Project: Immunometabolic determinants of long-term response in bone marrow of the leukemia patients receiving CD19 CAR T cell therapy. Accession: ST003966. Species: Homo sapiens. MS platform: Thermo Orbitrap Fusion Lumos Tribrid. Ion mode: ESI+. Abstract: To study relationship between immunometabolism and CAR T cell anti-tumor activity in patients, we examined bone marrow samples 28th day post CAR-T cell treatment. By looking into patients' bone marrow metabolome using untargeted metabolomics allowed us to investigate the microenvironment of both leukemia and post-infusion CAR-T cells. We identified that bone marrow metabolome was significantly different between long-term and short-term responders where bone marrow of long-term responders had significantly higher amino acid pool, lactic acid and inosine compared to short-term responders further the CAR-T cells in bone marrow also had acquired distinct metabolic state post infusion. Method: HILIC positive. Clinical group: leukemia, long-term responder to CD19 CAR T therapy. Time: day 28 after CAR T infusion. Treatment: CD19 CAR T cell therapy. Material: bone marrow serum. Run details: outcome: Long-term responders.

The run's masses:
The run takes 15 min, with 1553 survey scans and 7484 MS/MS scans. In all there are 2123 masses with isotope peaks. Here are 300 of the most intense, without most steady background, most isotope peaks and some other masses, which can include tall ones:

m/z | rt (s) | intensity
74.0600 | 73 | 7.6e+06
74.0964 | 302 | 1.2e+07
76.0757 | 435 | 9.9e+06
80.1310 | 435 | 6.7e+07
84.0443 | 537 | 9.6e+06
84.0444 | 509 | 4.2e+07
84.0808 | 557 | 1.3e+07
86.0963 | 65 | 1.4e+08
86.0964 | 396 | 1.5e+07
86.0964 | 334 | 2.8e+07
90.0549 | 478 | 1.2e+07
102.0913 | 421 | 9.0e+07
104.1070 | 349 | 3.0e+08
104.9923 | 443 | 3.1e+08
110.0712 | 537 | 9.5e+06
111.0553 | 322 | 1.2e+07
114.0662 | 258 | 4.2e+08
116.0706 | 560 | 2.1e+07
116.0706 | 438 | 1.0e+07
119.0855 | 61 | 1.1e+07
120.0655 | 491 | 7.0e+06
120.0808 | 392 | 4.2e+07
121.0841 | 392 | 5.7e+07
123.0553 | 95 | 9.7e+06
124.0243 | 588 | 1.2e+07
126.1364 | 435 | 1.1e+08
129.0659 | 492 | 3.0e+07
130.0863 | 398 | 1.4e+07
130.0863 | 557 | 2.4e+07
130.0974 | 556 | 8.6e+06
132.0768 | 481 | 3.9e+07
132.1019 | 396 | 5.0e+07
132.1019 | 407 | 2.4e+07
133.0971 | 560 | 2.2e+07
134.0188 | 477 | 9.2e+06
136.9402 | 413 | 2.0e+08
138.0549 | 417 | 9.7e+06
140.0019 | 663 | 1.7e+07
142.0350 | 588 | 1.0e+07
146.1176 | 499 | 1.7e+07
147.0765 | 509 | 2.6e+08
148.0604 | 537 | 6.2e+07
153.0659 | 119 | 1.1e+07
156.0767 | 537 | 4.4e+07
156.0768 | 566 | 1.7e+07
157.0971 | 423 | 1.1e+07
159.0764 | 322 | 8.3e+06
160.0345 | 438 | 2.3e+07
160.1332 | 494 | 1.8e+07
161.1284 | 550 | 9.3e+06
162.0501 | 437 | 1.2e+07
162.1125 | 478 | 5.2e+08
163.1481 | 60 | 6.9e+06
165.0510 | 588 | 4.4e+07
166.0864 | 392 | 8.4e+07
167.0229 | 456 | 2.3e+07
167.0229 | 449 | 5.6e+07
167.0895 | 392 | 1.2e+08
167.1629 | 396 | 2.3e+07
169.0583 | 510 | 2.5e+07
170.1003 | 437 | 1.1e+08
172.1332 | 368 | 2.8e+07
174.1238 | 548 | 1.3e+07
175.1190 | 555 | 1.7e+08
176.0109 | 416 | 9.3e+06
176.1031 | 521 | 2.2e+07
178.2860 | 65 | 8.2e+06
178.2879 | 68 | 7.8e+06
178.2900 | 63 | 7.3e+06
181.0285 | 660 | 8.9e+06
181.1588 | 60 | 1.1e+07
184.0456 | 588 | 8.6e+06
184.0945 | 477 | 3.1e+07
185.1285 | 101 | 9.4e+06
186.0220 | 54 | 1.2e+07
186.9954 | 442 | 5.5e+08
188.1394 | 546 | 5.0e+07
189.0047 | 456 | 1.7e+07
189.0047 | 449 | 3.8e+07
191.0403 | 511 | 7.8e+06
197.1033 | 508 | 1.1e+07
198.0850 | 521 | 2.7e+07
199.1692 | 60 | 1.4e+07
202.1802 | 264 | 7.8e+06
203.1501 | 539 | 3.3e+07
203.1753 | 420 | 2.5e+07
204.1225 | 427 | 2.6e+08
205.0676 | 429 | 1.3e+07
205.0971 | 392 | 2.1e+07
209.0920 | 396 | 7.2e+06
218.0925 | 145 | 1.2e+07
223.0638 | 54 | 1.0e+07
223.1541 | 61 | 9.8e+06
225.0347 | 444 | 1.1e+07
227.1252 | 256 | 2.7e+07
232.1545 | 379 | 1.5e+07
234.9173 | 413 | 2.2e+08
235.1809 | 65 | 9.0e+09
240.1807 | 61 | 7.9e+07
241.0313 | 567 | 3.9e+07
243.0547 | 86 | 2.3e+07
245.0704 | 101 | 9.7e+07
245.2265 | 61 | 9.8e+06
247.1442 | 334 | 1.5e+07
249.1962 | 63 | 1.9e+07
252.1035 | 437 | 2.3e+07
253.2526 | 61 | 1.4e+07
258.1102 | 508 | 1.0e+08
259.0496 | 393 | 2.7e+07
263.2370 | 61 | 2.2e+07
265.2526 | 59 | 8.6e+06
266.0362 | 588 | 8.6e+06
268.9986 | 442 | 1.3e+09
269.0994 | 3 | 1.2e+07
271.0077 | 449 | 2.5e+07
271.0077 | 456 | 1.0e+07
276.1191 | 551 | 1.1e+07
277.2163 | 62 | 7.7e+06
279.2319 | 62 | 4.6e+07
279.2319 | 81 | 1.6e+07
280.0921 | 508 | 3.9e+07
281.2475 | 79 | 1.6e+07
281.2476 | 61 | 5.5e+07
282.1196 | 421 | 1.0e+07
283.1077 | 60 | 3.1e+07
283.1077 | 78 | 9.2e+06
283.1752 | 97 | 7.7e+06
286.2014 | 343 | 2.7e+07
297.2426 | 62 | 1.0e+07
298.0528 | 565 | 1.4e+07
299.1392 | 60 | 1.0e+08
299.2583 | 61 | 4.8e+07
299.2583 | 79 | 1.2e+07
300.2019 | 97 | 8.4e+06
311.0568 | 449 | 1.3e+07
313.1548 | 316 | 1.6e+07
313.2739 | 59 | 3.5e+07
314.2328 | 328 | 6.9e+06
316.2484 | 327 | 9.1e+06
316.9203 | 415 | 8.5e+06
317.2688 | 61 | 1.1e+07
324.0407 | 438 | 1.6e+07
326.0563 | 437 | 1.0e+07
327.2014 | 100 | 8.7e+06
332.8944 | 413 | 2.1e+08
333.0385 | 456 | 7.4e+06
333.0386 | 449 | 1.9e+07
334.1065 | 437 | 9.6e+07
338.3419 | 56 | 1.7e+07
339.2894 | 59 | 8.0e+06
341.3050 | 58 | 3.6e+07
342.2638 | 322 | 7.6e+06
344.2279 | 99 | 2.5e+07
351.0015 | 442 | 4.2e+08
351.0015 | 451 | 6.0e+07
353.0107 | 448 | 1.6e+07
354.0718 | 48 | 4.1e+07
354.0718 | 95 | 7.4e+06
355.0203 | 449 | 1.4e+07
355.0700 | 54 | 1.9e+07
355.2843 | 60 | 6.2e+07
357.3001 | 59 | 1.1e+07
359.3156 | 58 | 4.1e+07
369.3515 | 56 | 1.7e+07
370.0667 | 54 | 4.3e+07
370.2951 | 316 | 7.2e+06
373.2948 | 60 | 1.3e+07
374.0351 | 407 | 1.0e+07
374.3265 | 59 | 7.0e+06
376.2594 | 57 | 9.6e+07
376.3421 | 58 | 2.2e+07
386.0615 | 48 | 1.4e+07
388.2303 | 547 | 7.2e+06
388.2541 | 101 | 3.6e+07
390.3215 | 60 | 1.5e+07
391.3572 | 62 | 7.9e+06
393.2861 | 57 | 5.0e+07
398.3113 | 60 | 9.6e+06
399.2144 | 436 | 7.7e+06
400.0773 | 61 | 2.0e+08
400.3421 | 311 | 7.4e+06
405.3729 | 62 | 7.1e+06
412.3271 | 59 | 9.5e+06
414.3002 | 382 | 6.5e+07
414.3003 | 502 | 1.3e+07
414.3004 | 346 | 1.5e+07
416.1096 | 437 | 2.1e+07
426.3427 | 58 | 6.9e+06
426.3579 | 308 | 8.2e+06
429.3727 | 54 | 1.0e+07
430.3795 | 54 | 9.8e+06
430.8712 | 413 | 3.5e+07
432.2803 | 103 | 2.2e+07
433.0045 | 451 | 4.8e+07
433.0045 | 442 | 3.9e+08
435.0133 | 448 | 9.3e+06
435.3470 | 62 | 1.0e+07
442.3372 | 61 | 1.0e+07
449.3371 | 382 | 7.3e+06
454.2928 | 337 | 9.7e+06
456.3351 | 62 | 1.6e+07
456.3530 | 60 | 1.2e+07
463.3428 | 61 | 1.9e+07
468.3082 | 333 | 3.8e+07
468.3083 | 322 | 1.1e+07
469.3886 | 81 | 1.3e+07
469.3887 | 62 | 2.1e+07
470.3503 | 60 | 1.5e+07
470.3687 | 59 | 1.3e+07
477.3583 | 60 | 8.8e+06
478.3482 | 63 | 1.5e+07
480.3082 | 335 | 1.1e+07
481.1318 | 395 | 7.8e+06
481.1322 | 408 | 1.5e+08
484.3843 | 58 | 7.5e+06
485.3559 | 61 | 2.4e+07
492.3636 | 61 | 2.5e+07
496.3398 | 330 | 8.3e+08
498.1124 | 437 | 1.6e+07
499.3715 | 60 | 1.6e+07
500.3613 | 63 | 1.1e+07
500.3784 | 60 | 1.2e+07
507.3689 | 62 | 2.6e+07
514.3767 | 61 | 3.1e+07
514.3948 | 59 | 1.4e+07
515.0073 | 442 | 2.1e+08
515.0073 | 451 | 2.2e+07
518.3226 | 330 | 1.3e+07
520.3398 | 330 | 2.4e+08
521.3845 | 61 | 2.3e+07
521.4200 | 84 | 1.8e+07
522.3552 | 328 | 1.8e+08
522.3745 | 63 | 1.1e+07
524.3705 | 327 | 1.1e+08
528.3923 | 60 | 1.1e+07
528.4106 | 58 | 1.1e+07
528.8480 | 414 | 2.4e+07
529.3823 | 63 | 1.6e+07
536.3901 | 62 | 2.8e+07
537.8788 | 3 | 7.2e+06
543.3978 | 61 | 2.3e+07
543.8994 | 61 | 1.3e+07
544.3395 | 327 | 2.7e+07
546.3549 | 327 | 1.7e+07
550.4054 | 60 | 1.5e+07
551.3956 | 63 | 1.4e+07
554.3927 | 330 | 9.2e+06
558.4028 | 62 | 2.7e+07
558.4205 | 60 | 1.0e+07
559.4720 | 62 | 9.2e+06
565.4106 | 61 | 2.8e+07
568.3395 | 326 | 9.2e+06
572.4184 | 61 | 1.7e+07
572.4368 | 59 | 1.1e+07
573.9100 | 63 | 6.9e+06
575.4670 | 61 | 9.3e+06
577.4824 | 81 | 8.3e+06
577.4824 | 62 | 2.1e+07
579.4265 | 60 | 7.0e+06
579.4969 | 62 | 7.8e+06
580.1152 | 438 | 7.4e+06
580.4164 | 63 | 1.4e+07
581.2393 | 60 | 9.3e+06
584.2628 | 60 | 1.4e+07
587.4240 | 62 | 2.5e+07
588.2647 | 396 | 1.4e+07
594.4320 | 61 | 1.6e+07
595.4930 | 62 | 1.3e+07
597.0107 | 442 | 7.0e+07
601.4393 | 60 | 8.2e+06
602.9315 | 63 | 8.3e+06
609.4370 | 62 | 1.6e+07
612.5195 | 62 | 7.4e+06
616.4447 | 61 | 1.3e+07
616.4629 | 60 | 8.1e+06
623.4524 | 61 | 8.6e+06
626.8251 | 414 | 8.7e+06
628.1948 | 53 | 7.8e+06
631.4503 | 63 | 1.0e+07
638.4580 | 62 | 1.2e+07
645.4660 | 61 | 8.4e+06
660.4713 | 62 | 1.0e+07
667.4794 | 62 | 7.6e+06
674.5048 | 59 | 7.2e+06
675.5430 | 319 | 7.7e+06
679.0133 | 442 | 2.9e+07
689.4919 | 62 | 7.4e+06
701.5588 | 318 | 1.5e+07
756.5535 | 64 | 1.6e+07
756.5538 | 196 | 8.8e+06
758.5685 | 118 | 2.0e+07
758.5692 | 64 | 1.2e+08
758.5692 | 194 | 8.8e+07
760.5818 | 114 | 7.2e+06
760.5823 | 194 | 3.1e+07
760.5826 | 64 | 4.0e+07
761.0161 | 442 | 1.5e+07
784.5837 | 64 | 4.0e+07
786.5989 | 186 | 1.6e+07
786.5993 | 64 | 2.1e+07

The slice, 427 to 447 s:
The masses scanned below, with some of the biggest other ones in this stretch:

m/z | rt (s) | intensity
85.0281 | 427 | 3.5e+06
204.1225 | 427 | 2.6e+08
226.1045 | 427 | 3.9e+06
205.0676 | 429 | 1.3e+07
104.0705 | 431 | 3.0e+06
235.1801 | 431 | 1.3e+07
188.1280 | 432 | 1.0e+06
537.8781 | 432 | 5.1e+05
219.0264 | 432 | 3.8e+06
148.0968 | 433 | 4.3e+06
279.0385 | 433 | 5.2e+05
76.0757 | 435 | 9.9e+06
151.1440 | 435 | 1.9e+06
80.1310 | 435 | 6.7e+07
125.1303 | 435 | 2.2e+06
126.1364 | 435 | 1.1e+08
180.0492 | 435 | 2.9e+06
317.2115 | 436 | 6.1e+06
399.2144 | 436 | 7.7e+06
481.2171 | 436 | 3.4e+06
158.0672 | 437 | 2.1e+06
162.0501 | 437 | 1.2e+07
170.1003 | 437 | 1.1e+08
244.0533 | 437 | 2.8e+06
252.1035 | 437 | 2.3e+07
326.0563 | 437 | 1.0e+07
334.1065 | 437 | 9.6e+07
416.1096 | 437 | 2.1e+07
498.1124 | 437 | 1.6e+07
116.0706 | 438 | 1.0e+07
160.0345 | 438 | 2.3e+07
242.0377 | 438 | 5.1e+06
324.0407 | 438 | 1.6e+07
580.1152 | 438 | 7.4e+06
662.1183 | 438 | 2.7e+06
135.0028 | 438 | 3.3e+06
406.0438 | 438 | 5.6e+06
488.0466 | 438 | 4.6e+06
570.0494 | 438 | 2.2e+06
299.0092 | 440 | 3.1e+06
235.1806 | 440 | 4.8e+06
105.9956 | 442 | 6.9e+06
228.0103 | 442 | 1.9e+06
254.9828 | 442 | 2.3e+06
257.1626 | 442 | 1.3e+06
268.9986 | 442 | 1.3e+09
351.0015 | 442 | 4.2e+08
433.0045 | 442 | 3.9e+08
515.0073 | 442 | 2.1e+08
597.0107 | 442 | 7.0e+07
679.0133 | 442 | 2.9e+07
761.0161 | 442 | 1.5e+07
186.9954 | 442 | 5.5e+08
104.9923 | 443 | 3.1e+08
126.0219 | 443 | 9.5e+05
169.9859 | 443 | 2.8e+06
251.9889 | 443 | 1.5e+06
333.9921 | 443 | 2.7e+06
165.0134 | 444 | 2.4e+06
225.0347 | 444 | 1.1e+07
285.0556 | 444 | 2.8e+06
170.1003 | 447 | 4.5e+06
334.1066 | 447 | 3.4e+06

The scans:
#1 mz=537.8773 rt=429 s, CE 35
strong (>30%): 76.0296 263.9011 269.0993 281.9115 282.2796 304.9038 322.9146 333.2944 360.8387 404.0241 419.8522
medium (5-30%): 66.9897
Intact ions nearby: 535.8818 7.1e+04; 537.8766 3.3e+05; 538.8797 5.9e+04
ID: Reads as inorganic or metal-containing ion.

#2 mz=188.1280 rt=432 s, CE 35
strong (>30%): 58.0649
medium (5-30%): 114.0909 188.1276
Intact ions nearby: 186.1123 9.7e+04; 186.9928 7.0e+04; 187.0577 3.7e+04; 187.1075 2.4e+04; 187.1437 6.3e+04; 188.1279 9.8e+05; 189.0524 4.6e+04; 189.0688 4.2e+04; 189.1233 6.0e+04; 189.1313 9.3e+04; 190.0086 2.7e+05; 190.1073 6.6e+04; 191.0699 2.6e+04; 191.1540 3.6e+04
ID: Likely formula C9H17NO3 ([M+H]+, ion C9H18NO3+).
Annotated peaks: m/z 188.1276 C9H18NO3+ (precursor); m/z 114.0909 C6H12NO+ (C3H6O2 lost); m/z 58.0649 C3H8N+

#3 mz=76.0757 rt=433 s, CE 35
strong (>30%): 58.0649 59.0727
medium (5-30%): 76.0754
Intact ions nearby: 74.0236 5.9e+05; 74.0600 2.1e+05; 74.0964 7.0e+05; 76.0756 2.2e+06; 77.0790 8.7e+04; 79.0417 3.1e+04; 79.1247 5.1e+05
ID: Ion formula C3H10NO+; adduct and structure open. Class: Organonitrogen compounds. Possibly formed in the source.
Annotated peaks: m/z 76.0754 C3H10NO+ (precursor); m/z 58.0649 C3H8N+ (H2O lost)

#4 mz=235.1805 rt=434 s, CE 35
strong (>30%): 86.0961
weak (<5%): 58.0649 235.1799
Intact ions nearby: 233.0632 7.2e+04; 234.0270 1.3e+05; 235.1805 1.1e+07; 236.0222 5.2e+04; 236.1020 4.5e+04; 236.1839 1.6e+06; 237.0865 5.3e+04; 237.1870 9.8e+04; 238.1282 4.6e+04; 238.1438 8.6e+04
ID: Likely formula C14H22N2O ([M+H]+, ion C14H23N2O+).
Annotated peaks: m/z 235.1799 C14H23N2O+ (precursor); m/z 86.0961 C5H12N+

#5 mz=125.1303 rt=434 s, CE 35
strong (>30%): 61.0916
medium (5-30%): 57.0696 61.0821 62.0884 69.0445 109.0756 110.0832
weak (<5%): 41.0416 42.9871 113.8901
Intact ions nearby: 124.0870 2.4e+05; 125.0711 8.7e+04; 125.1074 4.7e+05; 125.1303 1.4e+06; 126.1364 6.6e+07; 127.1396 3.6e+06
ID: Low-mass fragments fit 57.0696 C4H9+. Formula: undetermined. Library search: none.

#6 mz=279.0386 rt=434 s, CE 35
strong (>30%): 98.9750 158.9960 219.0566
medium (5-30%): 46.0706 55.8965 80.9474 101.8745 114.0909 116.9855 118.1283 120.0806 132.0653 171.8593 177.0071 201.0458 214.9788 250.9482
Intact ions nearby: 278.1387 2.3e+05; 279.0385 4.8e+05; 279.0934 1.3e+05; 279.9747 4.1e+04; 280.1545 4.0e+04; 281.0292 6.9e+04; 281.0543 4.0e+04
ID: Losses from the precursor: C6H10O5 to 116.9855, C6H12O6 to 98.9750. Low-mass fragments fit 132.0653 C5H10NO3+, 114.0909 C6H12NO+. Formula: undetermined. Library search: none.

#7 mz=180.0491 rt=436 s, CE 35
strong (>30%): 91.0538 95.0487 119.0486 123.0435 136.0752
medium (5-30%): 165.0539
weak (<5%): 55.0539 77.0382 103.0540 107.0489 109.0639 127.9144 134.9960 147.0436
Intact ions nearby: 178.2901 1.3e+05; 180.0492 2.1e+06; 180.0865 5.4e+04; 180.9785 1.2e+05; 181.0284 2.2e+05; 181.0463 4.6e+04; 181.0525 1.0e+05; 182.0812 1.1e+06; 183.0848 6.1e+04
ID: Ion formula C4H7N5NaO2+; adduct and structure open. Another ion of the same compound would help confirm this. Some main peaks are unassigned, so the spectrum may be mixed.

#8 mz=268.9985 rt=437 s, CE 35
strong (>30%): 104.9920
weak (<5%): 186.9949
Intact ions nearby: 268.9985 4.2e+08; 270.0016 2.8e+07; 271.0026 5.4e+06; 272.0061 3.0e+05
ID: Reads as salt cluster ion (C6H9O6Na4+).

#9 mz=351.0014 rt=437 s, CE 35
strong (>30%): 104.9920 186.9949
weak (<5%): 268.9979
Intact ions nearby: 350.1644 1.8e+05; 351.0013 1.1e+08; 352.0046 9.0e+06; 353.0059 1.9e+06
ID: Reads as salt cluster ion (C8H12O8Na5+).

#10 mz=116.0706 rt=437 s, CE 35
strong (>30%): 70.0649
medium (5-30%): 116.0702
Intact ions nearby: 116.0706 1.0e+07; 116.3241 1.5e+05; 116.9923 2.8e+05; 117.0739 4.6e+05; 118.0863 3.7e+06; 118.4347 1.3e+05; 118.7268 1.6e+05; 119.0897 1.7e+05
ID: [M+H]+ of C5H9NO2, probably Proline, O=C(O)C1CCCN1. Class: Carboxylic acids and derivatives. A better scan would help confirm this.
Annotated peaks: m/z 116.0702 C5H10NO2+ (precursor); m/z 70.0649 C4H8N+ pyrrolinium (proline/pyrrolidine immonium)
Ranked candidates for C5H9NO2 [M+H]+: Proline, O=C(O)C1CCCN1 75%; not listed 25%

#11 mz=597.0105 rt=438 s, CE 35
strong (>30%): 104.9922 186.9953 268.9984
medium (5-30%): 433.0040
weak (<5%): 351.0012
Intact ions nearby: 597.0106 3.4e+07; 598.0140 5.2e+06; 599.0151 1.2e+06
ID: Reads as salt cluster ion (C14H21O14Na8+).

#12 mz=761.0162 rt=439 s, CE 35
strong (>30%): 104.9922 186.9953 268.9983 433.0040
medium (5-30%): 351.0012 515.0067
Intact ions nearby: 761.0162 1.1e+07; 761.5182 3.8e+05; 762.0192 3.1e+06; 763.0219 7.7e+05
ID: Reads as salt cluster ion (C18H27O18Na10+).

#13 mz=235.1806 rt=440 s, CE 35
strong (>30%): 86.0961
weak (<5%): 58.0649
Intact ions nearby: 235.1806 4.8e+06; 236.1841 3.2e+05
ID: Likely formula C14H22N2O ([M+H]+, ion C14H23N2O+).
Annotated peaks: m/z 86.0961 C5H12N+; m/z 58.0649 C3H8N+

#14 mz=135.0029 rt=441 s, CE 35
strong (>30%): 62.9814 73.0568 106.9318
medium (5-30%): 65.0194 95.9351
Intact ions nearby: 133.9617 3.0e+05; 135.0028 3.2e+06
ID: Reads as inorganic or metal-containing ion.

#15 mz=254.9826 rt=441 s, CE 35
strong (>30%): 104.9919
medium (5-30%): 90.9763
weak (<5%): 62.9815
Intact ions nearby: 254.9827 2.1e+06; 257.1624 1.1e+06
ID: Reads as salt cluster ion (C5H7O6Na4+).

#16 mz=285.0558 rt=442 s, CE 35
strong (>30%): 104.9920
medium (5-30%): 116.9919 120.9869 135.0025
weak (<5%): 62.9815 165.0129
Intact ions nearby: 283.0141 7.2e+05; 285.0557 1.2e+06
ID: Losses from the precursor: C6H12O6 to 104.9920. Ranked ion formulas (unconfirmed): C9H18O6PS+ 0.09. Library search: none.

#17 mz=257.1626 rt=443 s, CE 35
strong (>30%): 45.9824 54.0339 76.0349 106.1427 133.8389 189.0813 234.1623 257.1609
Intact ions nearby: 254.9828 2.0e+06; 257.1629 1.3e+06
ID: Ion formula C14H22N2NaO+; adduct and structure open. Another ion of the same compound would help confirm this. Some main peaks are unassigned, so the spectrum may be mixed.

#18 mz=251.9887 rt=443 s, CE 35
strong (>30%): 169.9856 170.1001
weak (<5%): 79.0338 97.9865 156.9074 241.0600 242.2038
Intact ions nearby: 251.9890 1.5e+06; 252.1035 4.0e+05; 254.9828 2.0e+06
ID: Tentatively Dimethoate, CNC(=O)CSP(=S)(OC)OC (C5H12NO3PS2, [M+Na]+).
Ranked candidates for C5H12NO3PS2 [M+Na]+: Dimethoate, CNC(=O)CSP(=S)(OC)OC 55%; not listed 45%

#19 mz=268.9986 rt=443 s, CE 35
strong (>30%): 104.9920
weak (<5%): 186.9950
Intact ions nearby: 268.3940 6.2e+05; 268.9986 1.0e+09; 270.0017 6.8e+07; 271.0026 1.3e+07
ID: Reads as salt cluster ion (C6H9O6Na4+).

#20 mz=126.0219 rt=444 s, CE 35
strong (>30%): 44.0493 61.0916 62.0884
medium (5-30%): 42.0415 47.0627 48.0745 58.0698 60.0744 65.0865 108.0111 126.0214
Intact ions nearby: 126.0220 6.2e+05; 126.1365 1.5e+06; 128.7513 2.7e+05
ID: Ion formula probably C2H8NO3S+. Possibly formed in the source. Some main peaks are unassigned, so the spectrum may be mixed. The spectrum may be mixed.

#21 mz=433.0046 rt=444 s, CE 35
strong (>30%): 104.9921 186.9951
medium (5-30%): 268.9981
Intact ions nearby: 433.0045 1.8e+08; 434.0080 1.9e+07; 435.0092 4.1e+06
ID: Reads as salt cluster ion (C10H15O10Na6+).

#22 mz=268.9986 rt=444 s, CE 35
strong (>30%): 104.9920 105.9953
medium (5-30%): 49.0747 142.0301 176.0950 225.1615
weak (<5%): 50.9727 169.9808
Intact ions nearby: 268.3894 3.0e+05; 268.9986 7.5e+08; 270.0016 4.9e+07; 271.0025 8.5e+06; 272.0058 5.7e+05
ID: Reads as salt cluster ion (C6H9O6Na4+). A better scan would help confirm this.

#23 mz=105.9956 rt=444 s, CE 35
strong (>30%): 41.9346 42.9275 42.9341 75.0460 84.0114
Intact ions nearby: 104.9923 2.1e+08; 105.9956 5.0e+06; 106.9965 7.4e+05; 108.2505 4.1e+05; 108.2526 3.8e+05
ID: Reads as inorganic or metal-containing ion.

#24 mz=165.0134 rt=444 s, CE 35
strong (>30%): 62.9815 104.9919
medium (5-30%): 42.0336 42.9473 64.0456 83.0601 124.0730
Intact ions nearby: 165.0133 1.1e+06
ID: Reads as salt cluster ion (C4H7O4Na2+).

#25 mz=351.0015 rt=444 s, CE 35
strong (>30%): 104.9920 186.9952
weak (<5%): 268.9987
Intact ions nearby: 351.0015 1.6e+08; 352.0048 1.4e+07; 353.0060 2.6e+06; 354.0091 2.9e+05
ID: Reads as salt cluster ion (C8H12O8Na5+).

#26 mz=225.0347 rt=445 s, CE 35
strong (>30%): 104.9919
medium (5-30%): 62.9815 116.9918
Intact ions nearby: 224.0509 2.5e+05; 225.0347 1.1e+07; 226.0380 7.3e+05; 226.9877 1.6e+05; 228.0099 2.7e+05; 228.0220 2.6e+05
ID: Ranked ion formulas (unconfirmed): C7H14O4PS+ 0.10. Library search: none.

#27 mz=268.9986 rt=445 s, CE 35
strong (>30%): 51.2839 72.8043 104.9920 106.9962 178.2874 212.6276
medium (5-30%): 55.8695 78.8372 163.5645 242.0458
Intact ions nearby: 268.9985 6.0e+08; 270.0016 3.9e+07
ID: Reads as salt cluster ion (C6H9O6Na4+). A better scan would help confirm this.

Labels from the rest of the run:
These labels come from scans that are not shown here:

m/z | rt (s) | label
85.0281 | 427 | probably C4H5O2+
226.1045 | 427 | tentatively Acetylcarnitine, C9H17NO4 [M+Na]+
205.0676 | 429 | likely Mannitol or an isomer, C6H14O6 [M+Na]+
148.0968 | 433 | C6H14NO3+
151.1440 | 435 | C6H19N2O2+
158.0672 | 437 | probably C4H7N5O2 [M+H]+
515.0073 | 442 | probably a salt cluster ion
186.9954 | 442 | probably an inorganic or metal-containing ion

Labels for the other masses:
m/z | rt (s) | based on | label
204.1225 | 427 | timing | probably [M+H]+ of the molecule that gives 226.1045 (tentatively Acetylcarnitine)
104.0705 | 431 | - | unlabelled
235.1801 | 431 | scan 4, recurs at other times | probably C14H22N2O [M+H]+ (perhaps background, or a peak's tail)
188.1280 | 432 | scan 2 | probably C9H17NO3 [M+H]+
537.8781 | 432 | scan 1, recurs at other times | probably an inorganic or metal-containing ion (perhaps background, or a peak's tail)
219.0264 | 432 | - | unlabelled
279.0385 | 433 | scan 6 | unlabelled
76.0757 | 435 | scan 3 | C3H10NO+
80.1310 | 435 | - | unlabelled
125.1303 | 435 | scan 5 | unlabelled
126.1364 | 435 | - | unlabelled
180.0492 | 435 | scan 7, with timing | probably [M+Na]+ of the molecule that gives 158.0672 (C4H7N5O2)
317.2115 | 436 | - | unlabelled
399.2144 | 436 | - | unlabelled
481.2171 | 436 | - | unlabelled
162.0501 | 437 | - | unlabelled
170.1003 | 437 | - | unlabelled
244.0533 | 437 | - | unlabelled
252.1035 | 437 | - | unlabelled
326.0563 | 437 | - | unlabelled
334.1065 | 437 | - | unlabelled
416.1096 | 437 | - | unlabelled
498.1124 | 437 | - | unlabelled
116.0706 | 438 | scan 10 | likely Proline, C5H9NO2 [M+H]+
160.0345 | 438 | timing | probably [M+2Na-H]+ of the molecule that gives 116.0706 (likely Proline)
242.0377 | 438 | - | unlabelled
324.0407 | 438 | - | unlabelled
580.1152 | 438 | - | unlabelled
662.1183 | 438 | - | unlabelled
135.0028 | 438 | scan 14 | probably an inorganic or metal-containing ion
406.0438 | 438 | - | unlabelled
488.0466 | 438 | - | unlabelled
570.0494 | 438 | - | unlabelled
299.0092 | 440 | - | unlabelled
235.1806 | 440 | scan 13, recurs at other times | probably C14H22N2O [M+H]+ (perhaps background, or a peak's tail)
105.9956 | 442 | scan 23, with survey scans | probably an isotope peak of 104.9923
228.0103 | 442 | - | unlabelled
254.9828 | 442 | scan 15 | probably a salt cluster ion
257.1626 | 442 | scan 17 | probably C14H22N2NaO+ (the spectrum may be mixed)
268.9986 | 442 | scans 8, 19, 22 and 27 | probably a salt cluster ion
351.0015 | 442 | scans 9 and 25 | probably a salt cluster ion
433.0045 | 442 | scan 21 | probably a salt cluster ion
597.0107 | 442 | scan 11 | probably a salt cluster ion
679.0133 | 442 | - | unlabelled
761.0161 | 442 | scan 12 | probably a salt cluster ion
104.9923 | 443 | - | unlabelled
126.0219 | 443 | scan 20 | tentatively C2H8NO3S+ (the spectrum may be mixed)
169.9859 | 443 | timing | probably an in-source fragment of the molecule that gives 251.9889 (tentatively Dimethoate)
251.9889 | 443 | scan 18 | tentatively Dimethoate, C5H12NO3PS2 [M+Na]+
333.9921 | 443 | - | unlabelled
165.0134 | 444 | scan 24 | probably a salt cluster ion
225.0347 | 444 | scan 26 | unlabelled
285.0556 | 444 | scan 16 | unlabelled
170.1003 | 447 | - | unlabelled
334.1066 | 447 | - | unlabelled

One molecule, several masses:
- At 427 s, 2 masses probably come from one molecule, tentatively Acetylcarnitine (C9H17NO4): 226.1045 [M+Na]+ and 204.1225 [M+H]+.
- At 437 s, 2 masses probably come from one molecule, C4H7N5O2: 158.0672 [M+H]+ and 180.0492 [M+Na]+.
- At 438 s, 2 masses probably come from one molecule, likely Proline (C5H9NO2): 116.0706 [M+H]+ and 160.0345 [M+2Na-H]+.
- At 443 s, 2 masses probably come from one molecule, tentatively Dimethoate (C5H12NO3PS2): 251.9889 [M+Na]+ and 169.9859 fragment.